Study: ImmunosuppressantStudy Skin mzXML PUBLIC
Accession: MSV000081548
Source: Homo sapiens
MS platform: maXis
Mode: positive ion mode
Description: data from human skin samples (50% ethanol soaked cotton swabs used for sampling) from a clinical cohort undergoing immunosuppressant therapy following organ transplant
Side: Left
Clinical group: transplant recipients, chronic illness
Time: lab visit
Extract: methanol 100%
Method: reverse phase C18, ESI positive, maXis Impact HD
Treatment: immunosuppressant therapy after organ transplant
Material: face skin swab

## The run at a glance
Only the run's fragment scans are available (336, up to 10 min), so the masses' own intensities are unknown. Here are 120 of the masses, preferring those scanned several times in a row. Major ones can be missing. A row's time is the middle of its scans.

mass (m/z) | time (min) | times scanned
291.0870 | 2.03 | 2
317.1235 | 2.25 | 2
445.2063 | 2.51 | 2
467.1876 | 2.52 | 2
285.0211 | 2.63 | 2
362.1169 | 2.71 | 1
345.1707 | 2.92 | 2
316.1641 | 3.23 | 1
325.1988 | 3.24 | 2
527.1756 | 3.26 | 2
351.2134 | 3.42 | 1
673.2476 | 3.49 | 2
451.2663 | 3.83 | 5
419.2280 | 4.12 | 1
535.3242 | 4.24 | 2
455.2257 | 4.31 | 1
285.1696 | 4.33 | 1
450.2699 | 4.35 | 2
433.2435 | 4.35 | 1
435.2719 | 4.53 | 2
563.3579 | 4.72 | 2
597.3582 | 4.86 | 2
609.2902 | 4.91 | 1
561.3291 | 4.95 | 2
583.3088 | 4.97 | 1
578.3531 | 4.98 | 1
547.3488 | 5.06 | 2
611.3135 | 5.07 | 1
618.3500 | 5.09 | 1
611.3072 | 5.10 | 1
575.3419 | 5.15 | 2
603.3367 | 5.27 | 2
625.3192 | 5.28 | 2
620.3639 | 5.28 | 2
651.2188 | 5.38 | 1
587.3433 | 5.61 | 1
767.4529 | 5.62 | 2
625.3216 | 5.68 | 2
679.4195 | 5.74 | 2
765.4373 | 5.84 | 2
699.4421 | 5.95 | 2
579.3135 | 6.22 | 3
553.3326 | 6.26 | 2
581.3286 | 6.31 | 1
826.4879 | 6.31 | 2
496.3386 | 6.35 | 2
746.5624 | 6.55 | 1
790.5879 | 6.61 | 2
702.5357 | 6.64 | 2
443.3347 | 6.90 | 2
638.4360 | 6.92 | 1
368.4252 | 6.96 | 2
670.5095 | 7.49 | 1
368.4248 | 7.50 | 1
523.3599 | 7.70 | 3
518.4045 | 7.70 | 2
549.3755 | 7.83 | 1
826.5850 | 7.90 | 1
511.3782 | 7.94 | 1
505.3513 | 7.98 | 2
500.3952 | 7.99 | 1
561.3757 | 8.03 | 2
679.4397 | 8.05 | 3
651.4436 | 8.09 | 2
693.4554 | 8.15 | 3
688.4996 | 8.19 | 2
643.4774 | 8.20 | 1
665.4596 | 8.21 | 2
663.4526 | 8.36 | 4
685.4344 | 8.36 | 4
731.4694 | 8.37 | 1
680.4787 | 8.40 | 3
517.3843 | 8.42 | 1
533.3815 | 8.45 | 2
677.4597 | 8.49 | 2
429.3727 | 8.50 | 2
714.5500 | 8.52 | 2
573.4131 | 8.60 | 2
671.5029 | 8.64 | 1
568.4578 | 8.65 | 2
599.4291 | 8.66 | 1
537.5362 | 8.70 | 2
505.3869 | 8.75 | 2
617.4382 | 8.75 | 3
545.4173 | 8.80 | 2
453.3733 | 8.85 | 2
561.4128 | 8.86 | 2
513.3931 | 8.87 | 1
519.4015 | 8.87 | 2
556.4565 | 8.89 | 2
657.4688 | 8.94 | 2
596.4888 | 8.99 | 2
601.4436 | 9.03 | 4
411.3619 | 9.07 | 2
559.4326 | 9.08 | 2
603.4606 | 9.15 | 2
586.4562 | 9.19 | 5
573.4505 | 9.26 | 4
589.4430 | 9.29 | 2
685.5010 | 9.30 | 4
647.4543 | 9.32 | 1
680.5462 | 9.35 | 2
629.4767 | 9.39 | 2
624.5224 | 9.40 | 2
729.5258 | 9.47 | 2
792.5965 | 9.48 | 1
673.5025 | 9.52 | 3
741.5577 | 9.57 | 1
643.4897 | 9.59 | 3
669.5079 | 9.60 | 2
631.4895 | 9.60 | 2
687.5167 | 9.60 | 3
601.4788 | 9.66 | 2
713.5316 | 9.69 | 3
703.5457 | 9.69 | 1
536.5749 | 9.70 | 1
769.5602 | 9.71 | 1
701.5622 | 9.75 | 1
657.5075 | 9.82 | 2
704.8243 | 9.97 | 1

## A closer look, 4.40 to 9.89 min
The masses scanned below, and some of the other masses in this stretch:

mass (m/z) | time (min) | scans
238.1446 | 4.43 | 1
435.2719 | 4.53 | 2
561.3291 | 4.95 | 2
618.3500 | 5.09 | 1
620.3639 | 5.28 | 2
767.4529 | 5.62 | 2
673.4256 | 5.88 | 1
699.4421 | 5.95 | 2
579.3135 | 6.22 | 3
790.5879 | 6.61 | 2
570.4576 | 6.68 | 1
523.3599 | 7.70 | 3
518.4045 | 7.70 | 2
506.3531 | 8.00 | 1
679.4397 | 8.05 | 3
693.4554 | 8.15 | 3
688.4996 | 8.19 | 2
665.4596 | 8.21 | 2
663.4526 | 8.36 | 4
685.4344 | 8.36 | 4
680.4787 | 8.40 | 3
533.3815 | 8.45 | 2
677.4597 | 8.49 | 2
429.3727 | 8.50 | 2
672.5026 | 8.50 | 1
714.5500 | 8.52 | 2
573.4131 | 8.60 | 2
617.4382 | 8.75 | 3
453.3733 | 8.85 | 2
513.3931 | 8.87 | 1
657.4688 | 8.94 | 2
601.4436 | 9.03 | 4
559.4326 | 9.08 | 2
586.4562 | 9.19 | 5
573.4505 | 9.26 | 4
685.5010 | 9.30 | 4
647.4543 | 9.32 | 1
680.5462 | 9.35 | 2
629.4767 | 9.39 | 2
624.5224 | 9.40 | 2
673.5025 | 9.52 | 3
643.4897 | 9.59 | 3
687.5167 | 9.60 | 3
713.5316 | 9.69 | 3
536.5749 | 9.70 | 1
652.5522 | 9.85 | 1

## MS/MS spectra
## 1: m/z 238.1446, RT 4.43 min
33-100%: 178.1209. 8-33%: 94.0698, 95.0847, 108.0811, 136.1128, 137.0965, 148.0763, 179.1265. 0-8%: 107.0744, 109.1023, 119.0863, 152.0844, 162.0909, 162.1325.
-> Composition C13H20NO3+; not identified further. This scan alone may not settle the call.

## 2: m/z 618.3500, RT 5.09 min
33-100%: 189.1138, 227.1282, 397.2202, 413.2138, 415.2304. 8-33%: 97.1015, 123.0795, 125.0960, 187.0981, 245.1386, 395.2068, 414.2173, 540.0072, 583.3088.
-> Composition C30H52NO12+; not identified further. (p = 0.93).
Annotated peaks: 583.3088 C30H47O11+ (H2O + NH3 lost); 415.2304 C21H35O8+; 397.2202 C21H33O7+; 395.2068 C21H31O7+; 245.1386 C12H21O5+; 227.1282 C12H19O4+; 189.1138 C12H15NO+•; 187.0981 C12H13NO+•; 125.0960 C8H13O+; 123.0795 C8H11O+; 97.1015 C7H13+

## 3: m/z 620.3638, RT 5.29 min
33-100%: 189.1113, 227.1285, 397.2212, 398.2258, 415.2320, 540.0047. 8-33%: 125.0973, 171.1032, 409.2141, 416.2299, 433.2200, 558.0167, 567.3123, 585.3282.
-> Composition C30H54NO12+; not identified further. (p = 0.99).
Annotated peaks: 585.3282 C30H49O11+ (H2O + NH3 lost); 416.2299 C20H34NO8+; 415.2320 C21H35O8+; 397.2212 C21H33O7+; 227.1285 C12H19O4+; 189.1113 C9H17O4+; 171.1032 C12H13N+•

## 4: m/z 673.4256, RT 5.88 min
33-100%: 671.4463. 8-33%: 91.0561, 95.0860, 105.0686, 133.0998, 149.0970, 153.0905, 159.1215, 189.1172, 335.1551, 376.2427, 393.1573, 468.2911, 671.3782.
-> Low-mass fragments fit 149.0970 C10H13O+, 95.0860 C7H11+.

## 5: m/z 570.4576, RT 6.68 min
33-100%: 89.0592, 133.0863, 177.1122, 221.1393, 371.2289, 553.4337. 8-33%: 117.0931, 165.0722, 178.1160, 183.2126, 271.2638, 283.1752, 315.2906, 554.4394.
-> C29H64NO9+; most likely C29H60O9 as [M+NH4]+. No structure assigned. (p = 0.93). Class: Organooxygen compounds.
Ranked candidates for C29H60O9 [M+NH4]+: CCCCCCCCCCCCCOCCOCCOCCOCCOCCOCCOCCOCCO (10%); CC(C)CCCCCCCCCCOCCOCCOCCOCCOCCOCCOCCOCCO (3%); other (87%)
Annotated peaks: 553.4337 C29H61O9+ (NH3 lost); 371.2289 C16H35O9+; 283.1752 C12H27O7+; 271.2638 C17H35O2+; 221.1393 C10H21O5+; 177.1122 C8H17O4+; 133.0863 C6H13O3+; 89.0592 C4H9O2+

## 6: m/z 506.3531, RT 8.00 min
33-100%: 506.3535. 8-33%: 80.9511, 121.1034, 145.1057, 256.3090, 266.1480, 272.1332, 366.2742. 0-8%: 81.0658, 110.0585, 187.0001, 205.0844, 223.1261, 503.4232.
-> Best ion formula, uncertain: C28H50NaO6+. The selected precursor is its M+1 isotope peak.

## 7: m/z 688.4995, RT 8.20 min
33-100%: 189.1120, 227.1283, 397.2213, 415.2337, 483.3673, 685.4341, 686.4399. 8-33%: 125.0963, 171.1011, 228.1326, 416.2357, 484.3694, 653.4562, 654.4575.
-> Composition C37H70NO10+; not identified further. (p = 0.99). Class: Glycerolipids.
Annotated peaks: 654.4575 C36H64NO9+; 483.3673 C28H51O6+; 415.2337 C21H35O8+; 227.1283 C12H19O4+; 189.1120 C9H17O4+; 171.1011 C9H15O3+; 125.0963 C8H13O+

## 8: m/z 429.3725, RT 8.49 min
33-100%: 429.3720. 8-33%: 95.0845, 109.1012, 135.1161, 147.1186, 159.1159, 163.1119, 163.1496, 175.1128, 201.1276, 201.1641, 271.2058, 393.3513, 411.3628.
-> C29H49O2+; most likely C29H48O2 as [M+H]+. No structure assigned. (p = 0.84). Class: Steroids and steroid derivatives.
Ranked candidates for C29H48O2 [M+H]+: CCC(CCC(C)C1CCC2C3C(=O)C=C4CC(O)CCC4(C)C3CCC12C)C(C)C (23%); 6alpha-hydroxystigmast-4-en-3-one, CCC(CCC(C)C1CCC2C3CC(O)C4=CC(=O)CCC4(C)C3CCC12C)C(C)C (10%); CCC(CCC(C)C1CCC2C3C(C=O)=C4CC(O)CCC4(C)C3CCC12C)C(C)C (5%); other (62%)
Annotated peaks: 429.3720 C29H49O2+ precursor; 411.3628 C29H47O+ (H2O lost); 393.3513 C29H45+ (2 H2O lost); 271.2058 C19H27O+; 201.1641 C15H21+; 201.1276 C14H17O+; 175.1128 C12H15O+; 163.1119 C11H15O+; 159.1159 C12H15+; 135.1161 C10H15+; 109.1012 C8H13+; 95.0845 C7H11+

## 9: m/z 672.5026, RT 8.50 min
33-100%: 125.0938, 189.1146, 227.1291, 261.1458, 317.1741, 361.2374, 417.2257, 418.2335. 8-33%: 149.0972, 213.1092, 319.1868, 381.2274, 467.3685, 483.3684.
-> Not annotated.

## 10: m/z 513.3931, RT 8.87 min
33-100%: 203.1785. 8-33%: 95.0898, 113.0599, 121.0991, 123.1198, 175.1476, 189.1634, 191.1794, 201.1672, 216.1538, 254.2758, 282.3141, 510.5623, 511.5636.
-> Composition C33H53O4+; not identified further. (p = 0.99). Class: Prenol lipids.
Annotated peaks: 203.1785 C15H23+; 191.1794 C14H23+; 189.1634 C14H21+; 175.1476 C13H19+; 113.0599 C6H9O2+

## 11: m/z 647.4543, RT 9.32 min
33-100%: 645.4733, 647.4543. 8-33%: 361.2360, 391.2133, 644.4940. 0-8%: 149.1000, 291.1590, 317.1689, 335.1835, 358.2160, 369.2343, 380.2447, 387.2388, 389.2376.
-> Unassigned.

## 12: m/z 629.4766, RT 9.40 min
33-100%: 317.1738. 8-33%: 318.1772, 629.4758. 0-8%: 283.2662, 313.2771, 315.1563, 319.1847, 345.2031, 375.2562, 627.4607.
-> Tentatively CCCCCCCCCCCCCCC(O)C1CCC(C2CCC(C(O)CCCCCCCCC3=CC(C)OC3=O)O2)O1 or a related isomer (C37H66O6, [M+Na]+). (p = 0.51). Class: Fatty Acyls. This ion alone may not settle the call.
Annotated peaks: 629.4758 C37H66NaO6+ precursor; 345.2031 C19H30NaO4+

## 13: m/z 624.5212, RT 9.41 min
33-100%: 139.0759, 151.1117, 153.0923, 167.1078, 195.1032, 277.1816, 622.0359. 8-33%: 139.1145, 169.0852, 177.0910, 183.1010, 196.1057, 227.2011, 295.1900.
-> Elutes with scan 12, and the two masses fit one molecule, C37H66O6, as [M+Na]+ there and [M+NH4]+ here. That would make the ion C37H70NO6+.
Annotated peaks: 295.1900 C17H27O4+; 277.1816 C17H25O3+; 227.2011 C14H27O2+; 195.1032 C14H13N+•; 183.1010 C10H15O3+; 177.0910 C11H13O2+; 169.0852 C9H13O3+; 167.1078 C10H15O2+; 151.1117 C10H15O+; 139.0759 C8H11O2+

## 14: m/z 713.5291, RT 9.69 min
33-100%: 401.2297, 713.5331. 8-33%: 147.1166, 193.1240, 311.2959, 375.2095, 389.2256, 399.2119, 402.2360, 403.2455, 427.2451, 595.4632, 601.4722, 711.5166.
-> Candidate ion formulas, none certain: C39H73N2O9+ 0.12. Low-mass fragments fit 147.1166 C11H15+.

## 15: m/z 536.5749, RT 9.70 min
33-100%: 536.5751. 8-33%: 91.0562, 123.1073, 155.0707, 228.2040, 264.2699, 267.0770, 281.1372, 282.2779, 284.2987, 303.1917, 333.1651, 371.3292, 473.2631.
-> Best ion formula, uncertain: C36H74NO+. The call may need more than this one scan.

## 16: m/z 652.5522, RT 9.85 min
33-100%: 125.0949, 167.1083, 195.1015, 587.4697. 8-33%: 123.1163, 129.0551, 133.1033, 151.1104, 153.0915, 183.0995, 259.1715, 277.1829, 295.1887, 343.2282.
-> Low-mass fragments fit 129.0551 C6H9O3+, 123.1163 C9H15+.

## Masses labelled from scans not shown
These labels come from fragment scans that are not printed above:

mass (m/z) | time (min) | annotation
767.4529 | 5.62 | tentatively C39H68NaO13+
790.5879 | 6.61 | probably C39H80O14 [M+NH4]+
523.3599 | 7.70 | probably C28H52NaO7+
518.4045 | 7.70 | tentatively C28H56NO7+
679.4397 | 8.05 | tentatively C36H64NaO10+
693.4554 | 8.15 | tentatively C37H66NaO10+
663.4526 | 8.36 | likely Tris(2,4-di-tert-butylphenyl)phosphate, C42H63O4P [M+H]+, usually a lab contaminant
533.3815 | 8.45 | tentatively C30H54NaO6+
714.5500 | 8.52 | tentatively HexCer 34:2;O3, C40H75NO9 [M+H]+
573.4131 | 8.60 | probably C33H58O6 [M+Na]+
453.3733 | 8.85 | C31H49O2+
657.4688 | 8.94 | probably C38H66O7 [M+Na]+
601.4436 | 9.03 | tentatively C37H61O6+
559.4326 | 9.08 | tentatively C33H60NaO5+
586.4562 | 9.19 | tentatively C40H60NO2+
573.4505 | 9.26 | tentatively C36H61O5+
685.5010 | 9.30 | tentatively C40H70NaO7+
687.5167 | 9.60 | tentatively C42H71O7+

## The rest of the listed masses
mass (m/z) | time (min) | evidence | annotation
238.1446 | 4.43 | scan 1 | probably C13H20NO3+
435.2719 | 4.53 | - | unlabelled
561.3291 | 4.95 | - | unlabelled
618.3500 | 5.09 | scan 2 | C30H52NO12+
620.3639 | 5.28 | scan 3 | C30H54NO12+
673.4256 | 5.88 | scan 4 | unlabelled
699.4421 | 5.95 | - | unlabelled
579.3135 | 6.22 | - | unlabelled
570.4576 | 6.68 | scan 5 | probably C29H60O9 [M+NH4]+
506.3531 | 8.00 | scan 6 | perhaps an isotope peak of C28H50NaO6+
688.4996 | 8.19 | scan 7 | C37H70NO10+
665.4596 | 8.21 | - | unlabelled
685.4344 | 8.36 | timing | probably [M+Na]+ of the molecule that gives 663.4526 (likely Tris(2,4-di-tert-butylphenyl)phosphate), usually a lab contaminant
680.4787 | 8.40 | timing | probably [M+NH4]+ of the molecule that gives 663.4526 (likely Tris(2,4-di-tert-butylphenyl)phosphate), usually a lab contaminant
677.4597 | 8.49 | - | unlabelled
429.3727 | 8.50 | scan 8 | probably C29H48O2 [M+H]+
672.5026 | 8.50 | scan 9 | unlabelled
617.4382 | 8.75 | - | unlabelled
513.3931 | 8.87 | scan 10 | C33H53O4+
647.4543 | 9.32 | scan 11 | unlabelled
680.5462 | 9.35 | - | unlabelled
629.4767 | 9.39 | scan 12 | tentatively CCCCCCCCCCCCCCC(O)C1CCC(C2CCC(C(O)CCCCCCCCC3=CC(C)OC3=O)O2)O1 or an isomer, C37H66O6 [M+Na]+
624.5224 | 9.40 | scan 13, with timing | probably [M+NH4]+ of the molecule that gives 629.4767 (C37H66O6)
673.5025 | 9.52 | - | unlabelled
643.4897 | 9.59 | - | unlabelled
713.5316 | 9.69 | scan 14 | unlabelled
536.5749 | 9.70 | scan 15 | tentatively C36H74NO+
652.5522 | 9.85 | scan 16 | unlabelled

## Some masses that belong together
- At 8.36 min, 3 masses probably come from one molecule, likely Tris(2,4-di-tert-butylphenyl)phosphate (C42H63O4P), usually a lab contaminant: 663.4526 [M+H]+, 685.4344 [M+Na]+ and 680.4787 [M+NH4]+.
- At 9.39 min, 2 masses probably come from one molecule, tentatively CCCCCCCCCCCCCCC(O)C1CCC(C2CCC(C(O)CCCCCCCCC3=CC(C)OC3=O)O2)O1 or an isomer (C37H66O6): 629.4767 [M+Na]+ and 624.5224 [M+NH4]+.